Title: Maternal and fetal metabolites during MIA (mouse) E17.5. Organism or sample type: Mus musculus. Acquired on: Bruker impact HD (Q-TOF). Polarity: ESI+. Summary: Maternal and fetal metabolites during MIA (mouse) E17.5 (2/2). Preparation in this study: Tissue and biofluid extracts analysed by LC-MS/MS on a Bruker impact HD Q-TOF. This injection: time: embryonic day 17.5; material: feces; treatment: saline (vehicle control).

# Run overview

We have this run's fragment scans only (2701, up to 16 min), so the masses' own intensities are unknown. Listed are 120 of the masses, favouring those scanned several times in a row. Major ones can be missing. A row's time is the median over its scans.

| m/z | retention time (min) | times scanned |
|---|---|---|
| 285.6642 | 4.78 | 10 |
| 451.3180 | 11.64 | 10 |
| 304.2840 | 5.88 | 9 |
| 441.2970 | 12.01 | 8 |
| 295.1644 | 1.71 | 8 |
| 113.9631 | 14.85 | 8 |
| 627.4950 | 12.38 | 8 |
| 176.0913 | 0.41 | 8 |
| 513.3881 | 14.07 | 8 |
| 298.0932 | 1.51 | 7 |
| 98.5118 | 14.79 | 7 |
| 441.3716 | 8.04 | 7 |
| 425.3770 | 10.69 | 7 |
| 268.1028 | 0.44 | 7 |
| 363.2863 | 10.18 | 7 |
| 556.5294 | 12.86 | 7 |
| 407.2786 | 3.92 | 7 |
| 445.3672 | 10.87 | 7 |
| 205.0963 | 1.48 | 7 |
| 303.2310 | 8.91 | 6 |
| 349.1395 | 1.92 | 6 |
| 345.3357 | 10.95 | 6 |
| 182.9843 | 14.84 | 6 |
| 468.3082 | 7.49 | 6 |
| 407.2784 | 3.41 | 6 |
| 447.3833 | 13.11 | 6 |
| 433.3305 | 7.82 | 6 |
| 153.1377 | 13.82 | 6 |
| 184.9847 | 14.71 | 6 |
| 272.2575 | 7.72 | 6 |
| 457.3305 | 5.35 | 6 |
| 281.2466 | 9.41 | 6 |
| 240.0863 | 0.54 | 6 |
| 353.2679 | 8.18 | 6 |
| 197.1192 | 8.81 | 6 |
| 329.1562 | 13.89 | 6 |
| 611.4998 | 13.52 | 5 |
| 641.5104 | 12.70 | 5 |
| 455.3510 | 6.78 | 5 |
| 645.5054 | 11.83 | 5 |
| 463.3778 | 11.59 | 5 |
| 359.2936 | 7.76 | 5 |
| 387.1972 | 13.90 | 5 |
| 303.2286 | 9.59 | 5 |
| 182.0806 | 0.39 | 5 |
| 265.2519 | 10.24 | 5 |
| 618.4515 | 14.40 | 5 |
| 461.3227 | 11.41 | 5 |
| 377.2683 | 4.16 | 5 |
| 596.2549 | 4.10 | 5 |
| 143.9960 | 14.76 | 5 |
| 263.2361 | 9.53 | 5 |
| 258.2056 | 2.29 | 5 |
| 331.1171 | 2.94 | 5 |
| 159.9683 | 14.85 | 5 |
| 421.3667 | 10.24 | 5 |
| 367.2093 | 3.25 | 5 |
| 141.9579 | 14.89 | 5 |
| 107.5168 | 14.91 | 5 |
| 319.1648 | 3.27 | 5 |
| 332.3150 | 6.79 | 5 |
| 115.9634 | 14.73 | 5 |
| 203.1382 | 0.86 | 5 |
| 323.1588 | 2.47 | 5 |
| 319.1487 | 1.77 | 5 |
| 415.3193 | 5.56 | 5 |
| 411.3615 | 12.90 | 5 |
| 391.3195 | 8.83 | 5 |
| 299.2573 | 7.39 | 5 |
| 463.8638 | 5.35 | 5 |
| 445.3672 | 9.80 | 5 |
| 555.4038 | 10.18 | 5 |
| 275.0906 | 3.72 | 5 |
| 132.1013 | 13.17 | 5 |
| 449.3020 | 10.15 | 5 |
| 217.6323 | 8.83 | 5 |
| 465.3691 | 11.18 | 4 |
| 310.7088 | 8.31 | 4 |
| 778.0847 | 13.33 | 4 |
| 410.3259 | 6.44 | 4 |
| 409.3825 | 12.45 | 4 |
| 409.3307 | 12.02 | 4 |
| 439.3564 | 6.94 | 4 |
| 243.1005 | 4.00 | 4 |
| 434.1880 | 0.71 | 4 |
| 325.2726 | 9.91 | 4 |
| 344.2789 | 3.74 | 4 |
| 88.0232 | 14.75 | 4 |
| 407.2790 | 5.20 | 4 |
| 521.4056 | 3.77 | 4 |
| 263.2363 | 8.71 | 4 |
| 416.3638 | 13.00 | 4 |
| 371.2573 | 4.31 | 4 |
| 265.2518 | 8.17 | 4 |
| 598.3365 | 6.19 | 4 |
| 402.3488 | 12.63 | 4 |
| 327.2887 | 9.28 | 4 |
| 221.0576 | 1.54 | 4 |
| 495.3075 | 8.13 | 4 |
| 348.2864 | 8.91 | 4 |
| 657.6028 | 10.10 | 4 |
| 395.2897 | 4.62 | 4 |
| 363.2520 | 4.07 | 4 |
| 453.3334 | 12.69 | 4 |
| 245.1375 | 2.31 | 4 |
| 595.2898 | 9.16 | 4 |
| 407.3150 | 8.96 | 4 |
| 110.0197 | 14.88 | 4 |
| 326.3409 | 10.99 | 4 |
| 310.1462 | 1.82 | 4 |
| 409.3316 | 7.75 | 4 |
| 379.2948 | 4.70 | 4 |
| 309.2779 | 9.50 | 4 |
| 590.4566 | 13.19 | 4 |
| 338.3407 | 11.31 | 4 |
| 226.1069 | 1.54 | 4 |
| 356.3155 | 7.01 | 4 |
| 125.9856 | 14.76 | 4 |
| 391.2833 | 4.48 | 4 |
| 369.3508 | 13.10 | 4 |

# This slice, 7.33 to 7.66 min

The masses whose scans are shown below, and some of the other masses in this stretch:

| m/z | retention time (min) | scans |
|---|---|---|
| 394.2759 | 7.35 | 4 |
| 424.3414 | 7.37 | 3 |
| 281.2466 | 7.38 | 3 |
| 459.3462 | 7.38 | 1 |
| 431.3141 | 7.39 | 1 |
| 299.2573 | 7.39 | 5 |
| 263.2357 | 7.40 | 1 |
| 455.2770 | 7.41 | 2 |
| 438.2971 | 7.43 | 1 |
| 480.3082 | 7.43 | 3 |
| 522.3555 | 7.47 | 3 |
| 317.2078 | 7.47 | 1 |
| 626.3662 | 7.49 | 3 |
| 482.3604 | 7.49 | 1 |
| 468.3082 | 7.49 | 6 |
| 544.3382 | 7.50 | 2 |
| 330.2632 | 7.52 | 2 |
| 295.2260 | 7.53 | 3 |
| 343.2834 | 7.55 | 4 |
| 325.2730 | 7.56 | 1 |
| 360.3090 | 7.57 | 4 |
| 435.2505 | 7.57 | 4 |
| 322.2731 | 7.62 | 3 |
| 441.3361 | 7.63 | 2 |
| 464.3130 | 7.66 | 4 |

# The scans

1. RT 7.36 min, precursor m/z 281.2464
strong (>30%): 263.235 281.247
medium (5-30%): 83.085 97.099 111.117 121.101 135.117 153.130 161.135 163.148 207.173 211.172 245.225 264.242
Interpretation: Probably FA 18:2, C18H32O2, as [M+H]+.

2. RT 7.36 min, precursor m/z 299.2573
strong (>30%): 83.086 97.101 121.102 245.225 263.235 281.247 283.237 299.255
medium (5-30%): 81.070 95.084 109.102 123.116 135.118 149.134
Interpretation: Composition C18H35O3+; not identified further.
Peak formulas, by exact mass: 299.255 C18H35O3+ precursor; 281.247 C18H33O2+ (H2O lost); 263.235 C18H31O+ (2 H2O lost); 245.225 C18H29+ (3 H2O lost); 123.116 C9H15+; 121.102 C9H13+; 109.102 C8H13+; 97.101 C7H13+; 95.084 C7H11+; 83.086 C6H11+; 81.070 C6H9+

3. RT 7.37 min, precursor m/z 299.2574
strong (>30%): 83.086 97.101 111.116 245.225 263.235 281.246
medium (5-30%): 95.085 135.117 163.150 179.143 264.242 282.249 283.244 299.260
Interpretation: Composition C18H35O3+; not identified further.
Peak formulas, by exact mass: 299.260 C18H35O3+ precursor; 281.246 C18H33O2+ (H2O lost); 263.235 C18H31O+ (2 H2O lost); 245.225 C18H29+ (3 H2O lost); 135.117 C10H15+; 111.116 C8H15+; 97.101 C7H13+; 95.085 C7H11+; 83.086 C6H11+

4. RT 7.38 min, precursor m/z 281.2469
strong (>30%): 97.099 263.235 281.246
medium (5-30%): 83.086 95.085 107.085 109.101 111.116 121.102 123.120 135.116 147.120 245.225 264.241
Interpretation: Composition C18H33O2+; not identified further. Likely class: Fatty Acyls.
Peak formulas, by exact mass: 281.246 C18H33O2+ precursor; 263.235 C18H31O+ (H2O lost); 245.225 C18H29+ (2 H2O lost); 135.116 C10H15+; 111.116 C8H15+; 109.101 C8H13+; 107.085 C8H11+; 95.085 C7H11+; 83.086 C6H11+

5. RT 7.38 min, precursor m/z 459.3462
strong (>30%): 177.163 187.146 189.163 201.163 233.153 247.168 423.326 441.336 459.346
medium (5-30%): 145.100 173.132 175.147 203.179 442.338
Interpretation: Composition C29H47O4+; not identified further. Likely class: Prenol lipids.
Peak formulas, by exact mass: 459.346 C29H47O4+ precursor; 441.336 C29H45O3+ (H2O lost); 423.326 C29H43O2+ (2 H2O lost); 247.168 C16H23O2+; 233.153 C15H21O2+; 203.179 C15H23+; 201.163 C15H21+; 189.163 C14H21+; 187.146 C14H19+; 177.163 C13H21+; 175.147 C13H19+; 173.132 C13H17+; 145.100 C11H13+

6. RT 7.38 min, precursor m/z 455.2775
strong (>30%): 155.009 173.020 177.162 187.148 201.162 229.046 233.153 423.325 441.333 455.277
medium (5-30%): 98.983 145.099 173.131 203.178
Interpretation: Small ions: 173.131 C13H17+.

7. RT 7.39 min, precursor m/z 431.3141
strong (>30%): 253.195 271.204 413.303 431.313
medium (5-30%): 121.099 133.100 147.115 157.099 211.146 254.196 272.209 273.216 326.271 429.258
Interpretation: Likely formula C27H42O4 ([M+H]+, ion C27H43O4+). Likely class: Steroids and steroid derivatives.
Peak formulas, by exact mass: 431.313 C27H43O4+ precursor; 413.303 C27H41O3+ (H2O lost); 271.204 C19H27O+; 253.195 C19H25+; 211.146 C16H19+; 147.115 C11H15+; 133.100 C10H13+

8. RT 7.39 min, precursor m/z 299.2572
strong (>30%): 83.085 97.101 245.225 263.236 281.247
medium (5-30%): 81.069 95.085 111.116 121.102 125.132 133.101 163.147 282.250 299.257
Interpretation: Composition C18H35O3+; not identified further.
Peak formulas, by exact mass: 299.257 C18H35O3+ precursor; 281.247 C18H33O2+ (H2O lost); 263.236 C18H31O+ (2 H2O lost); 245.225 C18H29+ (3 H2O lost); 163.147 C12H19+; 133.101 C10H13+; 125.132 C9H17+; 121.102 C9H13+; 111.116 C8H15+; 97.101 C7H13+; 95.085 C7H11+; 83.085 C6H11+; 81.069 C6H9+

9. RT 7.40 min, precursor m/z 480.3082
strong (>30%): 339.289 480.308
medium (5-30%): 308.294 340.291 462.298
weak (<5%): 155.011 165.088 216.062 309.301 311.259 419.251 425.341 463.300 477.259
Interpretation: Fragments are those of a lysophosphatidylethanolamine. Mass fits LPE 18:1, C23H46NO7P, as [M+H]+. Double-bond position and branching are not determined.
Peak formulas, by exact mass: 480.308 C23H47NO7P+ precursor; 462.298 C23H45NO6P+ (H2O lost); 339.289 C21H39O3+; 308.294 C20H38NO+; 216.062 C5H15NO6P+

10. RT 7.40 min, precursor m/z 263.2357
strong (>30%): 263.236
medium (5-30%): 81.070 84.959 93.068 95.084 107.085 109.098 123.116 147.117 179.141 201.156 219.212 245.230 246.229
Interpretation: Comes out with scan 1, and together they fit one molecule, C18H32O2, as [M+H]+ there and [M+H-H2O]+ here. That would make the ion C18H31O+.

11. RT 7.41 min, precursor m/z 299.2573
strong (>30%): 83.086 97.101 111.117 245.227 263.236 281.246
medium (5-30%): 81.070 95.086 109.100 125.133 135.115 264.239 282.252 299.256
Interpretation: Composition C18H35O3+; not identified further.
Peak formulas, by exact mass: 299.256 C18H35O3+ precursor; 281.246 C18H33O2+ (H2O lost); 263.236 C18H31O+ (2 H2O lost); 245.227 C18H29+ (3 H2O lost); 135.115 C10H15+; 125.133 C9H17+; 111.117 C8H15+; 109.100 C8H13+; 97.101 C7H13+; 95.086 C7H11+; 83.086 C6H11+; 81.070 C6H9+

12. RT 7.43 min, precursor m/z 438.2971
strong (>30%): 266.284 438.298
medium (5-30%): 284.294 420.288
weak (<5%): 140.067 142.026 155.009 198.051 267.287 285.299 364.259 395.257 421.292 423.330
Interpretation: Level 3: C21H44NO6P | [M+H]+ | LPE O-16:1 or isomer. The chain is known only by its carbons and double bonds. Compound class: ether lysophosphatidylethanolamine.
Peak formulas, by exact mass: 438.298 C21H45NO6P+ precursor; 420.288 C21H43NO5P+ (H2O lost); 364.259 C18H39NO4P+ (C3H6O2 lost); 284.294 C18H38NO+; 266.284 C18H36N+; 198.051 C5H13NO5P+; 155.009 C3H8O5P+; 142.026 C2H9NO4P+

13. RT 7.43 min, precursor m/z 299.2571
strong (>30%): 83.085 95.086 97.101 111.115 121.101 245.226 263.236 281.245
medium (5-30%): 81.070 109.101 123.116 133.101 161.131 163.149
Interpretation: Composition C18H35O3+; not identified further.
Peak formulas, by exact mass: 281.245 C18H33O2+ (H2O lost); 263.236 C18H31O+ (2 H2O lost); 245.226 C18H29+ (3 H2O lost); 161.131 C12H17+; 133.101 C10H13+; 123.116 C9H15+; 121.101 C9H13+; 111.115 C8H15+; 109.101 C8H13+; 97.101 C7H13+; 95.086 C7H11+; 83.085 C6H11+; 81.070 C6H9+

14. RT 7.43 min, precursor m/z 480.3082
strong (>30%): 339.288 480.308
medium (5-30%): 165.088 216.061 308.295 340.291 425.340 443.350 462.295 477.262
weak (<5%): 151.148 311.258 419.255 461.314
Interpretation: lysophosphatidylethanolamine; LPE 18:1; C23H46NO7P; [M+H]+.
Peak formulas, by exact mass: 480.308 C23H47NO7P+ precursor; 462.295 C23H45NO6P+ (H2O lost); 419.255 C21H40O6P+ (C2H7NO lost); 339.288 C21H39O3+; 311.258 C19H35O3+; 308.295 C20H38NO+; 216.061 C5H15NO6P+; 151.148 C11H19+

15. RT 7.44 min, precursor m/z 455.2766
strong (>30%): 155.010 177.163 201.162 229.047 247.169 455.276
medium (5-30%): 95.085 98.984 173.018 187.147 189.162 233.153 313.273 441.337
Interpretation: Small ions: 95.085 C7H11+.

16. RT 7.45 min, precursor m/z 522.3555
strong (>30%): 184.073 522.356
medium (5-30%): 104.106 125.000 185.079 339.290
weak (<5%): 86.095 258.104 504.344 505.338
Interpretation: Lipid: LPC 18:1 (C26H52NO7P, [M+H]+).
Peak formulas, by exact mass: 522.356 C26H53NO7P+ precursor; 185.079 C9H13O4+; 184.073 C5H15NO4P+; 125.000 C2H6O4P+; 104.106 C5H14NO+

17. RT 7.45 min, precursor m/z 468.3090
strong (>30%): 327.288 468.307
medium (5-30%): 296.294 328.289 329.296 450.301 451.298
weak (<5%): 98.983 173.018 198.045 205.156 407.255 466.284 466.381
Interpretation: Level 3: LPE 17:0 | C22H46NO7P | [M+H]+. Branching and the place of the chain on the backbone are not determined.
Peak formulas, by exact mass: 468.307 C22H47NO7P+ precursor; 327.288 C20H39O3+; 296.294 C19H38NO+; 98.983 H4O4P+

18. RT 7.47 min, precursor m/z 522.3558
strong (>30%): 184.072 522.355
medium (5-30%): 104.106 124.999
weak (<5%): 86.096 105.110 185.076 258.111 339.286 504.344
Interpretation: LPC 18:1, C26H52NO7P, [M+H]+; lysophosphatidylcholine by its class-specific fragments.
Peak formulas, by exact mass: 522.355 C26H53NO7P+ precursor; 504.344 C26H51NO6P+ (H2O lost); 184.072 C5H15NO4P+; 124.999 C2H6O4P+; 104.106 C5H14NO+

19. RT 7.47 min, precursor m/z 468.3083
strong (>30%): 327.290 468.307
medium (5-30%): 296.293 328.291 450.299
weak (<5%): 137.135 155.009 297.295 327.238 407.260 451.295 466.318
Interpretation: Level 3: LPE 17:0 | C22H46NO7P | [M+H]+. Branching and the place of the chain on the backbone are not determined.
Peak formulas, by exact mass: 468.307 C22H47NO7P+ precursor; 327.290 C20H39O3+; 296.293 C19H38NO+

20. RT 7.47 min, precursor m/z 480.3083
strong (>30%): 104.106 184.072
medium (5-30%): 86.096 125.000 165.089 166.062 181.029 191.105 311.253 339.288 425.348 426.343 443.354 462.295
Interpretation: Composition C23H47NO7P+; not identified further. Likely class: Glycerophospholipids.
Peak formulas, by exact mass: 462.295 C23H45NO6P+ (H2O lost); 339.288 C21H39O3+; 191.105 C12H15O2+; 184.072 C5H15NO4P+; 166.062 C5H13NO3P+; 165.089 C10H13O2+; 125.000 C2H6O4P+; 104.106 C5H14NO+; 86.096 C5H12N+

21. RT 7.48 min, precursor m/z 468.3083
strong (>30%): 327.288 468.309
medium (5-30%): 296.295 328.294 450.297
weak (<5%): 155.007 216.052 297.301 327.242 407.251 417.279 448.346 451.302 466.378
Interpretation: [M+H]+ of LPE 17:0, C22H46NO7P (rule-based lipid annotation). The spectrum gives chain length, not branching or attachment site.
Peak formulas, by exact mass: 468.309 C22H47NO7P+ precursor; 450.297 C22H45NO6P+ (H2O lost); 407.251 C20H40O6P+ (C2H7NO lost); 327.288 C20H39O3+; 296.295 C19H38NO+

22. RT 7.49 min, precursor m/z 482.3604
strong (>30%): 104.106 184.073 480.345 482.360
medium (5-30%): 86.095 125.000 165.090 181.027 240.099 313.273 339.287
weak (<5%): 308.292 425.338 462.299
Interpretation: Composition C24H53NO6P+; not identified further. Likely class: Glycerophospholipids.
Peak formulas, by exact mass: 482.360 C24H53NO6P+ precursor; 425.338 C22H50O5P+ (C2H3NO lost); 339.287 C21H39O3+; 313.273 C19H37O3+; 184.073 C5H15NO4P+; 165.090 C10H13O2+; 125.000 C2H6O4P+; 104.106 C5H14NO+

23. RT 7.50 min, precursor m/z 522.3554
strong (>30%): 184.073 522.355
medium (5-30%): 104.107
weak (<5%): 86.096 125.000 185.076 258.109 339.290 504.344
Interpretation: [M+H]+ of LPC 18:1, C26H52NO7P (rule-based lipid annotation). The chain is known only by its carbons and double bonds.
Peak formulas, by exact mass: 522.355 C26H53NO7P+ precursor; 504.344 C26H51NO6P+ (H2O lost); 184.073 C5H15NO4P+; 125.000 C2H6O4P+; 104.107 C5H14NO+

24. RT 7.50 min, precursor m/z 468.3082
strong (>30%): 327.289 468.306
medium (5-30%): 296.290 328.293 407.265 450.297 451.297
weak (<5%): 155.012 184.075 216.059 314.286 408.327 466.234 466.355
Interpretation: Lipid: LPE 17:0 (C22H46NO7P, [M+H]+).
Peak formulas, by exact mass: 468.306 C22H47NO7P+ precursor; 450.297 C22H45NO6P+ (H2O lost); 327.289 C20H39O3+

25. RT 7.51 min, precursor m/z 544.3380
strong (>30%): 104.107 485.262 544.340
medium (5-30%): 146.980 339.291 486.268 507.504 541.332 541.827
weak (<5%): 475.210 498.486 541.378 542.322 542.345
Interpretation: Elutes with scan 16, and the two masses fit one molecule, C26H52NO7P, as [M+H]+ there and [M+Na]+ here. Going by this scan only: Precursor loses C3H9N to 485.262. Small ions: 104.107 C5H14NO+. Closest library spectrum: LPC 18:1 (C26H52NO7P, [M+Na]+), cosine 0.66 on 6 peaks; too weak to name it.

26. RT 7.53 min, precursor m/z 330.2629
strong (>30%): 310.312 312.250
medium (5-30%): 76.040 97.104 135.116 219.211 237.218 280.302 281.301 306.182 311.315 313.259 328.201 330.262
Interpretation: Composition C18H36NO4+; not identified further. Much of the strong signal is not assigned to this ion.

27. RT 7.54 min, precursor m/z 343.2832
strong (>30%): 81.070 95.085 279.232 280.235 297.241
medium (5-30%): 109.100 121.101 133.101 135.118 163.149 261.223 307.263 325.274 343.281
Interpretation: Composition C20H39O4+; not identified further. Likely class: Fatty Acyls.
Peak formulas, by exact mass: 325.274 C20H37O3+ (H2O lost); 307.263 C20H35O2+ (2 H2O lost); 297.241 C18H33O3+ (C2H6O lost); 279.232 C18H31O2+; 133.101 C10H13+; 121.101 C9H13+; 109.100 C8H13+; 95.085 C7H11+; 81.070 C6H9+

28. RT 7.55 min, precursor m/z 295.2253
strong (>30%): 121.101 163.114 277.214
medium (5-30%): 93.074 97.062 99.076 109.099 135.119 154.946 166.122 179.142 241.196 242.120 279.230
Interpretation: Precursor loses H2O to 277.214. Small ions: 121.101 C9H13+.

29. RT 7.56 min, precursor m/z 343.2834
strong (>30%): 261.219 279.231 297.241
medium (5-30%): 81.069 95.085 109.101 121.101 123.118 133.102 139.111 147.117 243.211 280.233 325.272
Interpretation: Composition C20H39O4+; not identified further. Likely class: Fatty Acyls.
Peak formulas, by exact mass: 325.272 C20H37O3+ (H2O lost); 297.241 C18H33O3+ (C2H6O lost); 279.231 C18H31O2+; 261.219 C18H29O+; 243.211 C18H27+; 147.117 C11H15+; 139.111 C9H15O+; 121.101 C9H13+; 109.101 C8H13+; 95.085 C7H11+; 81.069 C6H9+

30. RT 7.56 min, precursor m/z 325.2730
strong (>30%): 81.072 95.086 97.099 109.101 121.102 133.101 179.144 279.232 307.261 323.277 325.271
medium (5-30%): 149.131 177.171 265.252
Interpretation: Composition C20H37O3+; not identified further. Much of the strong signal is not assigned to this ion.

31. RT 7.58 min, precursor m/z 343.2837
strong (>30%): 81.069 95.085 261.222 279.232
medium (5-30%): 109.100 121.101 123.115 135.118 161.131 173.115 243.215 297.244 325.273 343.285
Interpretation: Composition C20H39O4+; not identified further. Likely class: Fatty Acyls.
Peak formulas, by exact mass: 325.273 C20H37O3+ (H2O lost); 279.232 C18H31O2+; 261.222 C18H29O+; 173.115 C9H17O3+; 123.115 C9H15+; 121.101 C9H13+; 109.100 C8H13+; 95.085 C7H11+; 81.069 C6H9+

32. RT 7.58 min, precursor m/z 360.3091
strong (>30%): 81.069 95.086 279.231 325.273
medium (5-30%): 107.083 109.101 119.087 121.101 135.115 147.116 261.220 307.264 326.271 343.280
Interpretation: Likely formula C20H38O4 ([M+NH4]+, ion C20H42NO4+). Likely class: Fatty Acyls.
Peak formulas, by exact mass: 343.280 C20H39O4+ (NH3 lost); 325.273 C20H37O3+ (H2O + NH3 lost); 279.231 C18H31O2+; 261.220 C18H29O+; 147.116 C11H15+; 135.115 C10H15+; 121.101 C9H13+; 109.101 C8H13+; 95.086 C7H11+; 81.069 C6H9+

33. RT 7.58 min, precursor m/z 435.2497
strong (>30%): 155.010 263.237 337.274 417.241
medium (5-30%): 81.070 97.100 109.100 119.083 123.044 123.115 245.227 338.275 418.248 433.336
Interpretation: Tentatively the lipid LPA 18:2 (C21H39O7P, [M+H]+).
Peak formulas, by exact mass: 337.274 C21H37O3+ (H3PO4 lost); 263.237 C18H31O+; 245.227 C18H29+; 155.010 C3H8O5P+; 123.044 C7H7O2+; 109.100 C8H13+; 97.100 C7H13+; 81.070 C6H9+

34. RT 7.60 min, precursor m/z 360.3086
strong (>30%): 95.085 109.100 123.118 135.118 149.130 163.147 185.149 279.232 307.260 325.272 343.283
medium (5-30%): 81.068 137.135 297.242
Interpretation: Precursor loses NH3 to 343.283, H2O + NH3 to 325.272. Small ions: 95.085 C7H11+.

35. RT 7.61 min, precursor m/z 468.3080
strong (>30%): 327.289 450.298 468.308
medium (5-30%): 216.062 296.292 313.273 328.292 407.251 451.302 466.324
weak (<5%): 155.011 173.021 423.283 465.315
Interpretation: lysophosphatidylethanolamine; LPE 17:0; C22H46NO7P; [M+H]+. The spectrum gives chain length, not branching or attachment site.
Peak formulas, by exact mass: 468.308 C22H47NO7P+ precursor; 450.298 C22H45NO6P+ (H2O lost); 327.289 C20H39O3+; 313.273 C19H37O3+; 296.292 C19H38NO+; 216.062 C5H15NO6P+

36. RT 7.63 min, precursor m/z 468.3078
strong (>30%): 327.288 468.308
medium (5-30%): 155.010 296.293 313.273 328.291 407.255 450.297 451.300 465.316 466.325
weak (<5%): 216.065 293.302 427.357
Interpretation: Level 3: LPE 17:0 | C22H46NO7P | [M+H]+. The spectrum gives chain length, not branching or attachment site.
Peak formulas, by exact mass: 468.308 C22H47NO7P+ precursor; 450.297 C22H45NO6P+ (H2O lost); 407.255 C20H40O6P+ (C2H7NO lost); 327.288 C20H39O3+; 313.273 C19H37O3+; 296.293 C19H38NO+; 155.010 C3H8O5P+

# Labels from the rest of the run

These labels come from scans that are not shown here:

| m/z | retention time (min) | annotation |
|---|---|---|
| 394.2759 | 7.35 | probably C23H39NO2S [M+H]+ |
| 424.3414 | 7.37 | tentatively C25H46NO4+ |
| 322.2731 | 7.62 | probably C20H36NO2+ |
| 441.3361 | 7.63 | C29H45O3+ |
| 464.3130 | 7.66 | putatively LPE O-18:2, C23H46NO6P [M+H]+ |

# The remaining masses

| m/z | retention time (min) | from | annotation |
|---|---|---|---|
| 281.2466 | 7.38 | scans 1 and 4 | likely FA 18:2, C18H32O2 [M+H]+ |
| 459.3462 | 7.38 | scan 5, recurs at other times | C29H47O4+ (perhaps background, or a peak's tail) |
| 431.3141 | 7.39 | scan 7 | probably C27H42O4 [M+H]+ |
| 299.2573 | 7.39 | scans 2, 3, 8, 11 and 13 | C18H35O3+ |
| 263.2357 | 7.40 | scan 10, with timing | probably [M+H-H2O]+ of the molecule that gives 281.2466 (likely FA 18:2) |
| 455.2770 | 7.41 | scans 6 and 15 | unlabelled |
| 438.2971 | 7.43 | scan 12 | tentatively LPE O-16:1 or an isomer, C21H44NO6P [M+H]+ |
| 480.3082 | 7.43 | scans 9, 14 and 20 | LPE 18:1, C23H46NO7P [M+H]+ |
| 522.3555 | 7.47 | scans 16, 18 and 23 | LPC 18:1, C26H52NO7P [M+H]+ |
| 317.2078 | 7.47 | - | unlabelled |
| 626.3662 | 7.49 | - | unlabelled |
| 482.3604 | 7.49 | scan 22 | C24H53NO6P+ |
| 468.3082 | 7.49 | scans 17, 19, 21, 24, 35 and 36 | LPE 17:0, C22H46NO7P [M+H]+ |
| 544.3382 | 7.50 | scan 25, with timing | probably [M+Na]+ of the molecule that gives 522.3555 (LPC 18:1) |
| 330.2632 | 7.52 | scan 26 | probably C18H36NO4+ (the spectrum may be mixed) |
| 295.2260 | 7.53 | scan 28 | unlabelled |
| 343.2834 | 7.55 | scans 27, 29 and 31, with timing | probably [M+H]+ of the molecule that gives 360.3090 (C20H38O4) |
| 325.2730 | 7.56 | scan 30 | probably C20H37O3+ (the spectrum may be mixed) |
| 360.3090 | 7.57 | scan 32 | probably C20H38O4 [M+NH4]+ |
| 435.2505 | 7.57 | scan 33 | tentatively LPA 18:2, C21H39O7P [M+H]+ |

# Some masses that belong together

- At 7.38 min, 2 masses probably come from one molecule, likely FA 18:2 (C18H32O2): 281.2466 [M+H]+ and 263.2357 [M+H-H2O]+.
- At 7.47 min, 2 masses probably come from one molecule, LPC 18:1 (C26H52NO7P): 522.3555 [M+H]+ and 544.3382 [M+Na]+.
- At 7.57 min, 2 masses probably come from one molecule, C20H38O4: 360.3090 [M+NH4]+ and 343.2834 [M+H]+.